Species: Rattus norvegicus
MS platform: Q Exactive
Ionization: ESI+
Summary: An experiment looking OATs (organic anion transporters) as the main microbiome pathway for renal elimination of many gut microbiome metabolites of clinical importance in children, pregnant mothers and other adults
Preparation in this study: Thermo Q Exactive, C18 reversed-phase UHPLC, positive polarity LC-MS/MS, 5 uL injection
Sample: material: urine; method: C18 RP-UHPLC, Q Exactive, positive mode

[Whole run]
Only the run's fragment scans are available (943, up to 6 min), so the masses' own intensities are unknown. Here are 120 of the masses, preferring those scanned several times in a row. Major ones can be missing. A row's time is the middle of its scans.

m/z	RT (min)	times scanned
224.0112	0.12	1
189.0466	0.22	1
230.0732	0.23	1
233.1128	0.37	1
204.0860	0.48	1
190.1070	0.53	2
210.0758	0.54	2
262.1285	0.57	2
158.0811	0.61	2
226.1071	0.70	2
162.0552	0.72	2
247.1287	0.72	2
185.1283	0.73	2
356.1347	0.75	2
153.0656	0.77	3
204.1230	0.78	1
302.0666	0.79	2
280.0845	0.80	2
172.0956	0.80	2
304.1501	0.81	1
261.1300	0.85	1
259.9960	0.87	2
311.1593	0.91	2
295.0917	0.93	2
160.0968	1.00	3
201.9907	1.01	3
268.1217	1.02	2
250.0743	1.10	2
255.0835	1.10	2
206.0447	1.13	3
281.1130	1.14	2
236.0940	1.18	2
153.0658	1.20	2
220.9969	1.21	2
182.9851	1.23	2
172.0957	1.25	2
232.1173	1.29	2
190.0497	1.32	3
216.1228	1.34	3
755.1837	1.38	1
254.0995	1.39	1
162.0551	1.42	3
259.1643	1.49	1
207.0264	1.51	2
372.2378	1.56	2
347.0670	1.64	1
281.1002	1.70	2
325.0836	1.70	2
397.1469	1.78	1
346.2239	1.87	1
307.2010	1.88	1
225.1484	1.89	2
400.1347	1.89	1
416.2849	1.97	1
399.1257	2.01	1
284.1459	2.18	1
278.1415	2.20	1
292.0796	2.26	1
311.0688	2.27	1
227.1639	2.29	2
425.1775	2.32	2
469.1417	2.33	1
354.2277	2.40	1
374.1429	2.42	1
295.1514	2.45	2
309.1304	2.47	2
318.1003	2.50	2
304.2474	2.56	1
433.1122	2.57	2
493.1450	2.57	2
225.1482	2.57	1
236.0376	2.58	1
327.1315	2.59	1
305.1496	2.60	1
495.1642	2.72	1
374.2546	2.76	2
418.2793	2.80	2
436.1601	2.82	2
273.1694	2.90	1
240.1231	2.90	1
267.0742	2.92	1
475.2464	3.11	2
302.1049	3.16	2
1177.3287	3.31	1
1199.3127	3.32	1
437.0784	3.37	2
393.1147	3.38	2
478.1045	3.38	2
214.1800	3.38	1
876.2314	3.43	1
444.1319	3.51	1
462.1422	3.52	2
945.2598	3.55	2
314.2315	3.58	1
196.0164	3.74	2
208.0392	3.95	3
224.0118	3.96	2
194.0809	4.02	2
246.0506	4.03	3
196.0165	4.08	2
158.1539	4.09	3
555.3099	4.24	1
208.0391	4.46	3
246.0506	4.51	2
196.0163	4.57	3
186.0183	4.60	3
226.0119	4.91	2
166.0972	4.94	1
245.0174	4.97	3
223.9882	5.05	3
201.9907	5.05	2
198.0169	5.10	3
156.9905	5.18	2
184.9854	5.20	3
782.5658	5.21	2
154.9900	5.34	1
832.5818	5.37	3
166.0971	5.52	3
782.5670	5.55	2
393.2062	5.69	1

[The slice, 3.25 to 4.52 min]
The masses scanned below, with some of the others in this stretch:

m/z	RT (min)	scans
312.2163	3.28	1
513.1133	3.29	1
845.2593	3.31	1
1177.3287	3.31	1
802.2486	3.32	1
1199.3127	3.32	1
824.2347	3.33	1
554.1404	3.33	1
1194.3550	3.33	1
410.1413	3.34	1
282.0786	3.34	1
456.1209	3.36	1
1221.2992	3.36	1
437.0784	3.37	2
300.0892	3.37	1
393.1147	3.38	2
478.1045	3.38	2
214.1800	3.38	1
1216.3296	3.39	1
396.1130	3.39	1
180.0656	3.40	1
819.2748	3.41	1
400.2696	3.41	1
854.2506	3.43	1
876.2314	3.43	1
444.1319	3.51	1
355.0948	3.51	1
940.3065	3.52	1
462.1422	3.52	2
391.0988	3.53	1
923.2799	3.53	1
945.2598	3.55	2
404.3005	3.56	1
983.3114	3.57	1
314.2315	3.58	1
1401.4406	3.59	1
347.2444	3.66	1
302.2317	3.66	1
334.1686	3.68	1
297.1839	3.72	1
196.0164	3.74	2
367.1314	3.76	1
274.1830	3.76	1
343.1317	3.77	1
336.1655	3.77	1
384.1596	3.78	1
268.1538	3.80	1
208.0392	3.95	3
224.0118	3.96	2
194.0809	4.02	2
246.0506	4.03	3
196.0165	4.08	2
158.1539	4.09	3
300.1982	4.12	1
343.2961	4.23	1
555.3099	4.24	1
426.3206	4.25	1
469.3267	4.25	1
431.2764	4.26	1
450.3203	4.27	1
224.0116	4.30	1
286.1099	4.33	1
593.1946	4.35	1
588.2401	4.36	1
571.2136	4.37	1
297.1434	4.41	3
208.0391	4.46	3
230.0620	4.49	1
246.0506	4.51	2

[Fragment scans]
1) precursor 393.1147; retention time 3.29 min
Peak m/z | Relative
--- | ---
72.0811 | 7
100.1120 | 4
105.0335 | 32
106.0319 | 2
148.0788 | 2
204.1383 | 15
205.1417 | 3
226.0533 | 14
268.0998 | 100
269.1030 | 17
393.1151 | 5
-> Ion C15H25N2O6S2+, likely [M+H]+ of C15H24N2O6S2; structure open. (p = 0.97). Class: Benzene and substituted derivatives.
Structure candidates for C15H24N2O6S2 [M+H]+, most likely first:
CCCN(CCC)S(=O)(=O)c1ccc(C(=O)NCCS(=O)(=O)O)cc1 (in silico) (0.23)
other (0.77)
Peak formulas, by exact mass:
393.1151: C15H25N2O6S2+ (precursor)
268.0998: C13H18NO3S+
226.0533: C10H12NO3S+
204.1383: C13H18NO+
105.0335: C7H5O+
100.1120: C6H14N+
72.0811: C4H10N+

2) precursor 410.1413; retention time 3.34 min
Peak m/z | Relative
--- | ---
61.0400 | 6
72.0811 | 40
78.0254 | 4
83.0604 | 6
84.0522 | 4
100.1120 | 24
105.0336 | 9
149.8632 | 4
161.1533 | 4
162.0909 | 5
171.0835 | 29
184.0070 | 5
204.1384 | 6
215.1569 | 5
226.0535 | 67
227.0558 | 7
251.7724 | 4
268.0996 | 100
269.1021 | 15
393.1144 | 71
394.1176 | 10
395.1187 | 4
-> Elutes with scan 1, and the two masses fit one molecule, C15H24N2O6S2, as [M+H]+ there and [M+NH4]+ here. So this ion is probably C15H28N3O6S2+.
Structure candidates for C15H24N2O6S2 [M+NH4]+, most likely first:
CCCN(CCC)S(=O)(=O)c1ccc(C(=O)NCCS(=O)(=O)O)cc1 (in silico) (0.20)
other (0.80)
Peak formulas, by exact mass:
393.1144: C15H25N2O6S2+
268.0996: C13H18NO3S+
226.0535: C10H12NO3S+
215.1569: C11H23N2S+
204.1384: C13H18NO+
184.0070: C7H6NO3S+
171.0835: C9H15OS+
162.0909: C10H12NO+
105.0336: C7H5O+
100.1120: C6H14N+
83.0604: C4H7N2+
72.0811: C4H10N+

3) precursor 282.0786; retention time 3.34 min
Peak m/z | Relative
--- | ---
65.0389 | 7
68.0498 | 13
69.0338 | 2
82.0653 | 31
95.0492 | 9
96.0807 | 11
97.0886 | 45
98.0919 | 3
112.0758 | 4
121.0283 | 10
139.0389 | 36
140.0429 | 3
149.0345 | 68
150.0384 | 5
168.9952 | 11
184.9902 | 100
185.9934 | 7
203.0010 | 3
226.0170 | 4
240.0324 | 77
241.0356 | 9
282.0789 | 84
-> The ion is C13H16NO4S+. (p = 0.99). Class: Benzene and substituted derivatives.
Peak formulas, by exact mass:
282.0789: C13H16NO4S+ (precursor)
240.0324: C10H10NO4S+
184.9902: C7H5O4S+
168.9952: C7H5O3S+
139.0389: C7H7O3+
121.0283: C7H5O2+
96.0807: C6H10N+
95.0492: C6H7O+
82.0653: C5H8N+
68.0498: C4H6N+
65.0389: C5H5+

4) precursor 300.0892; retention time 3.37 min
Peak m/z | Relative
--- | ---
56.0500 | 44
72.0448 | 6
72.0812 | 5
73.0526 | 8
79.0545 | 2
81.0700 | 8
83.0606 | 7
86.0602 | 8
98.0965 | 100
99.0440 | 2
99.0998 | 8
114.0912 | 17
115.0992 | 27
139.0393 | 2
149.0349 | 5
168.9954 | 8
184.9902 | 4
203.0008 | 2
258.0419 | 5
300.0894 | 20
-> The ion is C13H18NO5S+. Another ion of the same compound would help confirm this. (p = 0.90).
Peak formulas, by exact mass:
300.0894: C13H18NO5S+ (precursor)
258.0419: C10H12NO5S+
184.9902: C7H5O4S+
168.9954: C7H5O3S+
114.0912: C6H12NO+
98.0965: C6H12N+
86.0602: C4H8NO+
81.0700: C6H9+
72.0812: C4H10N+
72.0448: C3H6NO+
56.0500: C3H6N+

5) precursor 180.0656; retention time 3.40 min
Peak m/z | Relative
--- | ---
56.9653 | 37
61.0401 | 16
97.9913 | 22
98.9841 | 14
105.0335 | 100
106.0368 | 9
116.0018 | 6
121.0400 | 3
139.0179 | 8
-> The ion is C9H10NO3+. (p = 0.98). Class: Benzene and substituted derivatives.
Peak formulas, by exact mass:
105.0335: C7H5O+

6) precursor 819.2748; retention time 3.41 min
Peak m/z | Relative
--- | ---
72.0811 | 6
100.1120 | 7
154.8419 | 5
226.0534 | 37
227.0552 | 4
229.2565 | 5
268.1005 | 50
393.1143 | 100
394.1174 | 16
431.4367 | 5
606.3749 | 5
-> Small ions: 100.1120 C6H14N+, 72.0811 C4H10N+. Formula: undetermined. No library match.

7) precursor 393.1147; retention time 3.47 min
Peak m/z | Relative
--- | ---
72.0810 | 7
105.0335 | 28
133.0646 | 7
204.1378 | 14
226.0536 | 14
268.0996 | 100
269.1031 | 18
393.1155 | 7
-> Ion C15H25N2O6S2+, likely [M+H]+ of C15H24N2O6S2; structure open. (p = 0.97). Class: Benzene and substituted derivatives.
Structure candidates for C15H24N2O6S2 [M+H]+, most likely first:
CCCN(CCC)S(=O)(=O)c1ccc(C(=O)NCCS(=O)(=O)O)cc1 (in silico) (0.23)
other (0.77)
Peak formulas, by exact mass:
393.1155: C15H25N2O6S2+ (precursor)
268.0996: C13H18NO3S+
226.0536: C10H12NO3S+
204.1378: C13H18NO+
133.0646: C9H9O+
105.0335: C7H5O+
72.0810: C4H10N+

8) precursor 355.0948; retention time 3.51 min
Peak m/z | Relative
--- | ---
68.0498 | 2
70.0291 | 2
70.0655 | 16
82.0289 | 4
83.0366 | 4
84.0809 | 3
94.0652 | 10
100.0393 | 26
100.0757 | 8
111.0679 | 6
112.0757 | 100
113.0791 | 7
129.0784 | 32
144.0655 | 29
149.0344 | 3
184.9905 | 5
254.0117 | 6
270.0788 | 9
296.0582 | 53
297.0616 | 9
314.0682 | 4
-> Small ions: 144.0655 C6H10NO3+, 112.0757 C6H10NO+, 100.0757 C5H10NO+, 100.0393 C4H6NO2+, 94.0652 C6H8N+, 70.0655 C4H8N+. Often a marker: 70.0655 (proline immonium); isomers are possible. Candidate ion formulas, none certain: C15H19N2O6S+ 0.38. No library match.

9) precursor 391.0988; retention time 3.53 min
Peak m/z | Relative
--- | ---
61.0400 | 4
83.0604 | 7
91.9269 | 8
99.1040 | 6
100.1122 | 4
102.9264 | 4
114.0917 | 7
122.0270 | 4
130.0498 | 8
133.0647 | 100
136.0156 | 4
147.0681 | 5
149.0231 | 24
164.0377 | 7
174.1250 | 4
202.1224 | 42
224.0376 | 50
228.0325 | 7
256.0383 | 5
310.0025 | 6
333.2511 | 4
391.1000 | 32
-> Small ions: 130.0498 C5H8NO3+, 114.0917 C6H12NO+, 83.0604 C4H7N2+. Candidate ion formulas, none certain: C17H20N4O3PS+ 0.47. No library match.

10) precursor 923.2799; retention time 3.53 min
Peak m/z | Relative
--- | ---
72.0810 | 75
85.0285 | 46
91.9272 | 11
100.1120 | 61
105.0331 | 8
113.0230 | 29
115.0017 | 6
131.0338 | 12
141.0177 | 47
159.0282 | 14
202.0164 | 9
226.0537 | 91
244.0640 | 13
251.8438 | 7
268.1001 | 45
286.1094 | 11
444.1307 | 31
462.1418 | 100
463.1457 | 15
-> Possibly a dimer of the ion at 462.1418. Small ions: 113.0230 C5H5O3+, 100.1120 C6H14N+, 85.0285 C4H5O2+, 72.0810 C4H10N+. Formula: undetermined. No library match.

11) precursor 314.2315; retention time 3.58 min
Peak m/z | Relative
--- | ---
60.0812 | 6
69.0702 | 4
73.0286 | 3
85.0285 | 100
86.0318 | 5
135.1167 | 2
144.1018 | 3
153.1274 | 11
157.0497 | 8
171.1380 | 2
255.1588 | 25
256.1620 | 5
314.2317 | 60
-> Lipid CAR 10:1 (C17H32NO4, [M]+), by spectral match. Class: acylcarnitine.
Peak formulas, by exact mass:
314.2317: C17H32NO4+ (precursor)
255.1588: C14H23O4+
153.1274: C10H17O+
135.1167: C10H15+
85.0285: C4H5O2+
60.0812: C3H10N+

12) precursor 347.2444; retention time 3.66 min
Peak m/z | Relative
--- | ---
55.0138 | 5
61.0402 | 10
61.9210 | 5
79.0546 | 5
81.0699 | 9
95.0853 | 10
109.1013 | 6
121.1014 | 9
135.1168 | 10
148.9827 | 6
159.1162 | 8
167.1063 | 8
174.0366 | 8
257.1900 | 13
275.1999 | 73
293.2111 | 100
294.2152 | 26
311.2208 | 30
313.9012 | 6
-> Ion C18H35O6+, likely [M+H]+ of C18H34O6; structure open. (p = 0.90).
Peak formulas, by exact mass:
311.2208: C18H31O4+
293.2111: C18H29O3+
275.1999: C18H27O2+
257.1900: C18H25O+
167.1063: C10H15O2+
159.1162: C12H15+
135.1168: C10H15+
121.1014: C9H13+
109.1013: C8H13+
95.0853: C7H11+
81.0699: C6H9+
79.0546: C6H7+

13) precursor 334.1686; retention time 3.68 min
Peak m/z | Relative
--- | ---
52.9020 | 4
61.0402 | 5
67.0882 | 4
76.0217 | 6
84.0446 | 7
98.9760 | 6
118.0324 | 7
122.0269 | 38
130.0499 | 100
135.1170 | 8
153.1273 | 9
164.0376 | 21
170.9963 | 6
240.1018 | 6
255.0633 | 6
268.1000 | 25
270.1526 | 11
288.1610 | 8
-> Ion C15H28NO5S+, likely [M+H]+ of C15H27NO5S; structure open. (p = 0.99). Class: Carboxylic acids and derivatives.
Structure candidates for C15H27NO5S [M+H]+, most likely first:
CCCCCCCC(CC(=O)O)SCC(NC(C)=O)C(=O)O (in silico) (0.12)
CCCCCCCC(O)CC(=O)SCC(NC(C)=O)C(=O)O (in silico) (0.06)
other (0.82)
Peak formulas, by exact mass:
270.1526: C14H24NO2S+
268.1000: C13H18NO3S+
164.0376: C5H10NO3S+
153.1273: C10H17O+
135.1170: C10H15+
130.0499: C5H8NO3+
122.0269: C3H8NO2S+
118.0324: C4H8NOS+
84.0446: C4H6NO+
76.0217: C2H6NS+

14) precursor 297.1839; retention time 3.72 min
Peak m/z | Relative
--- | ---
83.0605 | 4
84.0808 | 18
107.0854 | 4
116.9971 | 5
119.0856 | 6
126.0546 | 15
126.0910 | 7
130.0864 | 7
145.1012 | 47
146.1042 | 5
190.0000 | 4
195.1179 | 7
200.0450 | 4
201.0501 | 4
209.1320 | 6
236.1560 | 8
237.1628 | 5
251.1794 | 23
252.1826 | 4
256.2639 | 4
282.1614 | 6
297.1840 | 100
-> Losses from the precursor: CH2O2 to 251.1794. Small ions: 145.1012 C11H13+, 119.0856 C9H11+, 107.0854 C8H11+, 84.0808 C5H10N+, 83.0605 C4H7N2+. Often a marker: 84.0808 (lysine or pipecolate immonium); isomers are possible. Formula: undetermined. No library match.

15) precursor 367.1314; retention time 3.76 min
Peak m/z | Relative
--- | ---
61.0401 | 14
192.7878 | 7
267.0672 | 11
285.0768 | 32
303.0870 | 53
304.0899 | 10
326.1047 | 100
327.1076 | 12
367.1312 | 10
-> Candidate ion formulas, none certain: C19H20N4O2P+ 0.09. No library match.

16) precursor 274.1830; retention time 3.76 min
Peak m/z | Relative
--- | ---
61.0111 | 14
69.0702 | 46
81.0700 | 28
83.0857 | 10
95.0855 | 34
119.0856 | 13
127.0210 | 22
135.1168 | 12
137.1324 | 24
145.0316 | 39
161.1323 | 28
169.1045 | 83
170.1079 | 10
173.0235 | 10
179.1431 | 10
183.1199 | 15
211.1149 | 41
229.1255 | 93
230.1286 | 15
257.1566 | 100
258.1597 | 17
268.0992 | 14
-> The ion is C14H28NO2S+. (p = 0.93).
Peak formulas, by exact mass:
257.1566: C14H25O2S+
229.1255: C12H21O2S+
211.1149: C12H19OS+
183.1199: C11H19S+
179.1431: C12H19O+
169.1045: C10H17S+
161.1323: C12H17+
145.0316: C6H9O2S+
137.1324: C10H17+
135.1168: C10H15+
127.0210: C6H7OS+
119.0856: C9H11+
95.0855: C7H11+
83.0857: C6H11+
81.0700: C6H9+
69.0702: C5H9+
61.0111: C2H5S+

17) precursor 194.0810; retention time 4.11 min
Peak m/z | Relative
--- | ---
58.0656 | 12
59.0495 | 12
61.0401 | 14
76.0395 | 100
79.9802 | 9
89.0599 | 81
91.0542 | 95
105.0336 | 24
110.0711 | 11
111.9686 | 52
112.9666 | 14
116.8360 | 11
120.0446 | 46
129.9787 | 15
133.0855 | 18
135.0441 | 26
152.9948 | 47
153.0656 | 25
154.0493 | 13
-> Tentatively Phenylacetylglycine, O=C(O)CNC(=O)Cc1ccccc1 or a related isomer (C10H11NO3, [M+H]+). (p = 0.57).
Structure candidates for C10H11NO3 [M+H]+, most likely first:
Phenylacetylglycine, O=C(O)CNC(=O)Cc1ccccc1 (0.36)
other (0.64)
Peak formulas, by exact mass:
154.0493: C7H8NO3+
135.0441: C8H7O2+
120.0446: C7H6NO+
105.0336: C7H5O+
91.0542: C7H7+
89.0599: C4H9O2+
76.0395: C2H6NO2+
59.0495: C3H7O+
58.0656: C3H8N+

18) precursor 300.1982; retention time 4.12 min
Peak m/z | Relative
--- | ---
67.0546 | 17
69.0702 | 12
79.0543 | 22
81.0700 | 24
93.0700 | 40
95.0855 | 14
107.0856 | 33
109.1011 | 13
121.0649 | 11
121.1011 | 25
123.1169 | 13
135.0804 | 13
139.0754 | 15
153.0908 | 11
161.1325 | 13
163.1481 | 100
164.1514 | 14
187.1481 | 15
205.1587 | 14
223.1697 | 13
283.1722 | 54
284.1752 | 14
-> The ion is C16H30NO2S+. (p = 0.93).
Peak formulas, by exact mass:
283.1722: C16H27O2S+
223.1697: C14H23O2+
205.1587: C14H21O+
187.1481: C14H19+
163.1481: C12H19+
161.1325: C12H17+
153.0908: C9H13O2+
139.0754: C8H11O2+
135.0804: C9H11O+
123.1169: C9H15+
121.1011: C9H13+
121.0649: C8H9O+
109.1011: C8H13+
107.0856: C8H11+
95.0855: C7H11+
93.0700: C7H9+
81.0700: C6H9+
79.0543: C6H7+
69.0702: C5H9+
67.0546: C5H7+

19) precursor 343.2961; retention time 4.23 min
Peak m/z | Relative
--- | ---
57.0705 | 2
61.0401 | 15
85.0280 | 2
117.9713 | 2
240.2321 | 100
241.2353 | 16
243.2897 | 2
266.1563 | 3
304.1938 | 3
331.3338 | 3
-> The ion is C19H39N2O3+. (p = 0.99). Class: Carboxylic acids and derivatives.
Peak formulas, by exact mass:
240.2321: C15H30NO+

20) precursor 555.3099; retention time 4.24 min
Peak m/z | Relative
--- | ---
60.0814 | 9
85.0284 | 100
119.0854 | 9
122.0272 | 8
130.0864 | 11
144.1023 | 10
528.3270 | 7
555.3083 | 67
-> Ion formula probably C28H47N2O7S+. (p = 0.59).
Peak formulas, by exact mass:
555.3083: C28H47N2O7S+ (precursor)
144.1023: C7H14NO2+
130.0864: C6H12NO2+
122.0272: C3H8NO2S+
119.0854: C9H11+
85.0284: C4H5O2+
60.0814: C3H10N+

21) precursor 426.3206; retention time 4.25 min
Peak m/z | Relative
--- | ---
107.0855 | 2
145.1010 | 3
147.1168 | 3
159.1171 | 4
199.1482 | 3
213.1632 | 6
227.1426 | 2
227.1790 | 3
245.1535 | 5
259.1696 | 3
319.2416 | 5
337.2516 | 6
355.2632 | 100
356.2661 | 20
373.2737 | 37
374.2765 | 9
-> [M+NH4]+, C24H40O5, CC(CCC(=O)O)C1CCC2C3C(O)CC4CC(O)CCC4(C)C3CC(O)C12C, cholic acid [level 2]. (Steroids and steroid derivatives).
Peak formulas, by exact mass:
373.2737: C24H37O3+
355.2632: C24H35O2+
337.2516: C24H33O+
227.1790: C17H23+
227.1426: C16H19O+
213.1632: C16H21+
199.1482: C15H19+
159.1171: C12H15+
147.1168: C11H15+
145.1010: C11H13+
107.0855: C8H11+

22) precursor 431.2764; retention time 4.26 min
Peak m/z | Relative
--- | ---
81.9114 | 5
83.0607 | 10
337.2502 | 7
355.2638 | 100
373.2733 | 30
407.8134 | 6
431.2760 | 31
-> Appears at about the same time as scan 21, and the two masses fit one molecule, C24H40O5, as [M+NH4]+ there and [M+Na]+ here. Tentatively cholic acid, CC(CCC(=O)O)C1CCC2C3C(O)CC4CC(O)CCC4(C)C3CC(O)C12C (C24H40O5, [M+Na]+). (p = 0.58). Class: Steroids and steroid derivatives.
Structure candidates for C24H40O5 [M+Na]+, most likely first:
cholic acid, CC(CCC(=O)O)C1CCC2C3C(O)CC4CC(O)CCC4(C)C3CC(O)C12C (0.58)
avicholic acid, CC(CCC(=O)O)C1C(O)CC2C3C(O)CC4CC(O)CCC4(C)C3CCC21C (0.07)
3alpha,11beta,12beta-Trihydroxy-5beta-cholan-24-oic Acid, CC(CCC(=O)O)C1CCC2C3CCC4CC(O)CCC4(C)C3C(O)C(O)C12C (0.05)
1,3,12-Trihydroxycholan-24-oic acid, CC(CCC(=O)O)C1CCC2C3CCC4CC(O)CC(O)C4(C)C3CC(O)C12C (0.04)
CC(CCC(=O)O)C1CC2C3C(O)CC4CC(O)CCC4(C)C3CC(O)C2(C)C1 (0.04)
other (0.22)
Peak formulas, by exact mass:
431.2760: C24H40NaO5+ (precursor)
373.2733: C24H37O3+
355.2638: C24H35O2+
337.2502: C22H34NaO+

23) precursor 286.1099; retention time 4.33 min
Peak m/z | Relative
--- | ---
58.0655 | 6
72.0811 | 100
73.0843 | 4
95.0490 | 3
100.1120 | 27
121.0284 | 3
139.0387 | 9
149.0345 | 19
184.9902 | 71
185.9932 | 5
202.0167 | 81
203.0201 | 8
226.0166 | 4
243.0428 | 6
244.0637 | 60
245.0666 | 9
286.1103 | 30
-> Level 2: probenecid | C13H19NO4S | [M+H]+ | CCCN(CCC)S(=O)(=O)c1ccc(C(=O)O)cc1. Belongs to Benzene and substituted derivatives.
Peak formulas, by exact mass:
286.1103: C13H20NO4S+ (precursor)
244.0637: C10H14NO4S+
202.0167: C7H8NO4S+
184.9902: C7H5O4S+ (*S(=O)(=O)c1ccc(C(=O)O)cc1)
139.0387: C7H7O3+
100.1120: C6H14N+ (*N(CCC)CCC)
72.0811: C4H10N+

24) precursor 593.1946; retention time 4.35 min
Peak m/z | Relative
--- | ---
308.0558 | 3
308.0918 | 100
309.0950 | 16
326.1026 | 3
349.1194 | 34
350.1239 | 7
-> Appears at about the same time as scan 23, and together they fit one molecule, C13H19NO4S, as [M+H]+ there and [2M+Na]+ here. [2M+Na]+ of C13H19NO4S: probenecid, CCCN(CCC)S(=O)(=O)c1ccc(C(=O)O)cc1. (p = 0.91) Class: Benzene and substituted derivatives. Another ion of the same compound would help confirm this.

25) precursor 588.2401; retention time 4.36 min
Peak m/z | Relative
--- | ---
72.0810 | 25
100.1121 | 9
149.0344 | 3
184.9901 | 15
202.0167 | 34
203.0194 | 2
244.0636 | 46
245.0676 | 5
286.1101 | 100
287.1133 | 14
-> Comes out with scan 23, and together they fit one molecule, C13H19NO4S, as [M+H]+ there and [2M+NH4]+ here. [2M+NH4]+ of C13H19NO4S: probenecid, CCCN(CCC)S(=O)(=O)c1ccc(C(=O)O)cc1. (p = 0.92). Class: Benzene and substituted derivatives. Another ion of the same compound would help confirm this.
Peak formulas, by exact mass:
286.1101: C13H20NO4S+
244.0636: C10H14NO4S+ (*N(CCC)S(=O)(=O)c1ccc(C(=O)O)cc1)
202.0167: C7H8NO4S+
184.9901: C7H5O4S+ (*S(=O)(=O)c1ccc(C(=O)O)cc1)
100.1121: C6H14N+ (*N(CCC)CCC)
72.0810: C4H10N+

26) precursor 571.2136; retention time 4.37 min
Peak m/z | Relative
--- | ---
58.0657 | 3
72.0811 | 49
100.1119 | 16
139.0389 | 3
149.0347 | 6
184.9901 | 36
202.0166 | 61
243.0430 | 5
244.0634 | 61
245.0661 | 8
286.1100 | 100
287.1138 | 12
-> Elutes with scan 23, and the two masses fit one molecule, C13H19NO4S, as [M+H]+ there and [2M+H]+ here. Likely probenecid, CCCN(CCC)S(=O)(=O)c1ccc(C(=O)O)cc1 (C13H19NO4S, [2M+H]+). (p = 0.89). Class: Benzene and substituted derivatives. Another ion of the same compound would help confirm this.
Peak formulas, by exact mass:
286.1100: C13H20NO4S+
244.0634: C10H14NO4S+ (*N(CCC)S(=O)(=O)c1ccc(C(=O)O)cc1)
202.0166: C7H8NO4S+
184.9901: C7H5O4S+ (*S(=O)(=O)c1ccc(C(=O)O)cc1)
149.0347: C7H5N2O2+
100.1119: C6H14N+ (*N(CCC)CCC)
72.0811: C4H10N+

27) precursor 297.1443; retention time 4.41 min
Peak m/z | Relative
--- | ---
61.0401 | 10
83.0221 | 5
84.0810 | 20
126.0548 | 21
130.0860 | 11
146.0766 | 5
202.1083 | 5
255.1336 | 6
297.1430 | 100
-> Ion C14H21N2O5+, likely [M+H]+ of C14H20N2O5; structure open. (p = 0.91). Class: Carboxylic acids and derivatives.
Structure candidates, most likely first:
CC(=O)NC(CCCCn1ccc(=O)c(O)c1C)C(=O)O as [M+H]+ (in silico) (0.07)
CC(=O)NC(CCCC[n+]1cc(O)cc(CO)c1)C(=O)O as [M]+ (0.06)
CC(=O)NC(CCCCn1cc(O)c(=O)cc1C)C(=O)O as [M+H]+ (in silico) (0.05)
other (0.82)
Peak formulas, by exact mass:
297.1430: C14H21N2O5+ (precursor)
255.1336: C12H19N2O4+
130.0860: C6H12NO2+
126.0548: C6H8NO2+
84.0810: C5H10N+

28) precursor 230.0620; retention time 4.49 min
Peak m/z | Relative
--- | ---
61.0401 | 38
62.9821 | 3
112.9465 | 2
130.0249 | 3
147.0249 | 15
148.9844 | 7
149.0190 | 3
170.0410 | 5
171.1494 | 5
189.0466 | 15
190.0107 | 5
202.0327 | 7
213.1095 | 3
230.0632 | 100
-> Losses from the precursor: C2H4O2 to 170.0410. Formula: undetermined. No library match.

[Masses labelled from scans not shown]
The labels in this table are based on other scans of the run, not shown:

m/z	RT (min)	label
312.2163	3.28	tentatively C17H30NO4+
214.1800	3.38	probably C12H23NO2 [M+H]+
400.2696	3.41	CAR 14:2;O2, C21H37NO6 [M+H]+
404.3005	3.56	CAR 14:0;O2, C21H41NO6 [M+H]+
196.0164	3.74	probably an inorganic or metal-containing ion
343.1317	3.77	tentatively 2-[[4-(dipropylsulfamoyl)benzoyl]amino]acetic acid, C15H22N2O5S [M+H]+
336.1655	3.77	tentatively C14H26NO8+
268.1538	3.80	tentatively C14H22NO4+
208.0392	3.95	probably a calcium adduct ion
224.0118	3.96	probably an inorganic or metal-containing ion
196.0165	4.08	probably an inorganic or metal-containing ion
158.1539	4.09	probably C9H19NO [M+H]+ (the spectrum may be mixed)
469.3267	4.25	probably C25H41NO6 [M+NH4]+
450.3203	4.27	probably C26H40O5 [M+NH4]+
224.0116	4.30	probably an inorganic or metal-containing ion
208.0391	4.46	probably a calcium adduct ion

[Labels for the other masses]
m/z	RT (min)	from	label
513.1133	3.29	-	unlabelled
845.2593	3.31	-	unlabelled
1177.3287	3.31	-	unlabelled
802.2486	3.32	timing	probably [2M+NH4]+ of the molecule that gives 393.1147 (C15H24N2O6S2)
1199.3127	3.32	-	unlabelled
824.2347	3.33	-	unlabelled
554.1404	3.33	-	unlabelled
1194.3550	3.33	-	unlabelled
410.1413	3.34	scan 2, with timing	probably [M+NH4]+ of the molecule that gives 393.1147 (C15H24N2O6S2)
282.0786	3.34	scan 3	C13H16NO4S+
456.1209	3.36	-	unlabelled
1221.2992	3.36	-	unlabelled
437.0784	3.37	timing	probably [M+2Na-H]+ of the molecule that gives 393.1147 (C15H24N2O6S2)
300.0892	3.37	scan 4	probably C13H18NO5S+
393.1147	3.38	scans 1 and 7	probably C15H24N2O6S2 [M+H]+
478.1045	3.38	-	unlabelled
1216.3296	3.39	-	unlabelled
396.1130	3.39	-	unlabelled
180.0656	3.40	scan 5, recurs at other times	C9H10NO3+ (perhaps background, or a peak's tail)
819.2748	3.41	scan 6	unlabelled
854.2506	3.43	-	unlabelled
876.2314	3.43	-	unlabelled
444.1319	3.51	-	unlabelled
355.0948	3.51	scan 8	unlabelled
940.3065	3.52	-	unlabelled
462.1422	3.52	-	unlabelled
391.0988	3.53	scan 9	unlabelled
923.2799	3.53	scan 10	unlabelled
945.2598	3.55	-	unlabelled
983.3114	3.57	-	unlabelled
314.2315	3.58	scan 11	putatively CAR 10:1, C17H32NO4 [M]+
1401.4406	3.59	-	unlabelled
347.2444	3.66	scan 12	probably C18H34O6 [M+H]+
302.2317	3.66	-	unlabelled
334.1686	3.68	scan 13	probably C15H27NO5S [M+H]+
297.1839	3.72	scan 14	unlabelled
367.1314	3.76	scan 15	unlabelled
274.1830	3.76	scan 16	C14H28NO2S+
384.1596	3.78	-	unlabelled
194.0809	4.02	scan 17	tentatively Phenylacetylglycine or an isomer, C10H11NO3 [M+H]+
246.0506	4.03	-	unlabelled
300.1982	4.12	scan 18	C16H30NO2S+
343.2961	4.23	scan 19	C19H39N2O3+
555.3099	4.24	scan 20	tentatively C28H47N2O7S+
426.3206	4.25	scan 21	putatively cholic acid, C24H40O5 [M+NH4]+
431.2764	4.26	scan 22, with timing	probably [M+Na]+ of the molecule that gives 426.3206 (putatively cholic acid)
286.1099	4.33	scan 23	putatively probenecid, C13H19NO4S [M+H]+
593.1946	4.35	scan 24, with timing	probably [2M+Na]+ of the molecule that gives 286.1099 (putatively probenecid)
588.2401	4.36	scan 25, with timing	probably [2M+NH4]+ of the molecule that gives 286.1099 (putatively probenecid)
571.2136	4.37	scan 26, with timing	probably [2M+H]+ of the molecule that gives 286.1099 (putatively probenecid)
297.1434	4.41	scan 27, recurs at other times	probably C14H20N2O5 [M+H]+ (perhaps background, or a peak's tail)
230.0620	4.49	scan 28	unlabelled
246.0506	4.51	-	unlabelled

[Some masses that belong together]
- At 3.38 min, 4 masses probably come from one molecule, C15H24N2O6S2: 393.1147 [M+H]+, 410.1413 [M+NH4]+, 437.0784 [M+2Na-H]+ and 802.2486 [2M+NH4]+.
- At 4.25 min, 2 masses probably come from one molecule, putatively cholic acid (C24H40O5): 426.3206 [M+NH4]+ and 431.2764 [M+Na]+.
- At 4.33 min, 4 masses probably come from one molecule, putatively probenecid (C13H19NO4S): 286.1099 [M+H]+, 571.2136 [2M+H]+, 593.1946 [2M+Na]+ and 588.2401 [2M+NH4]+.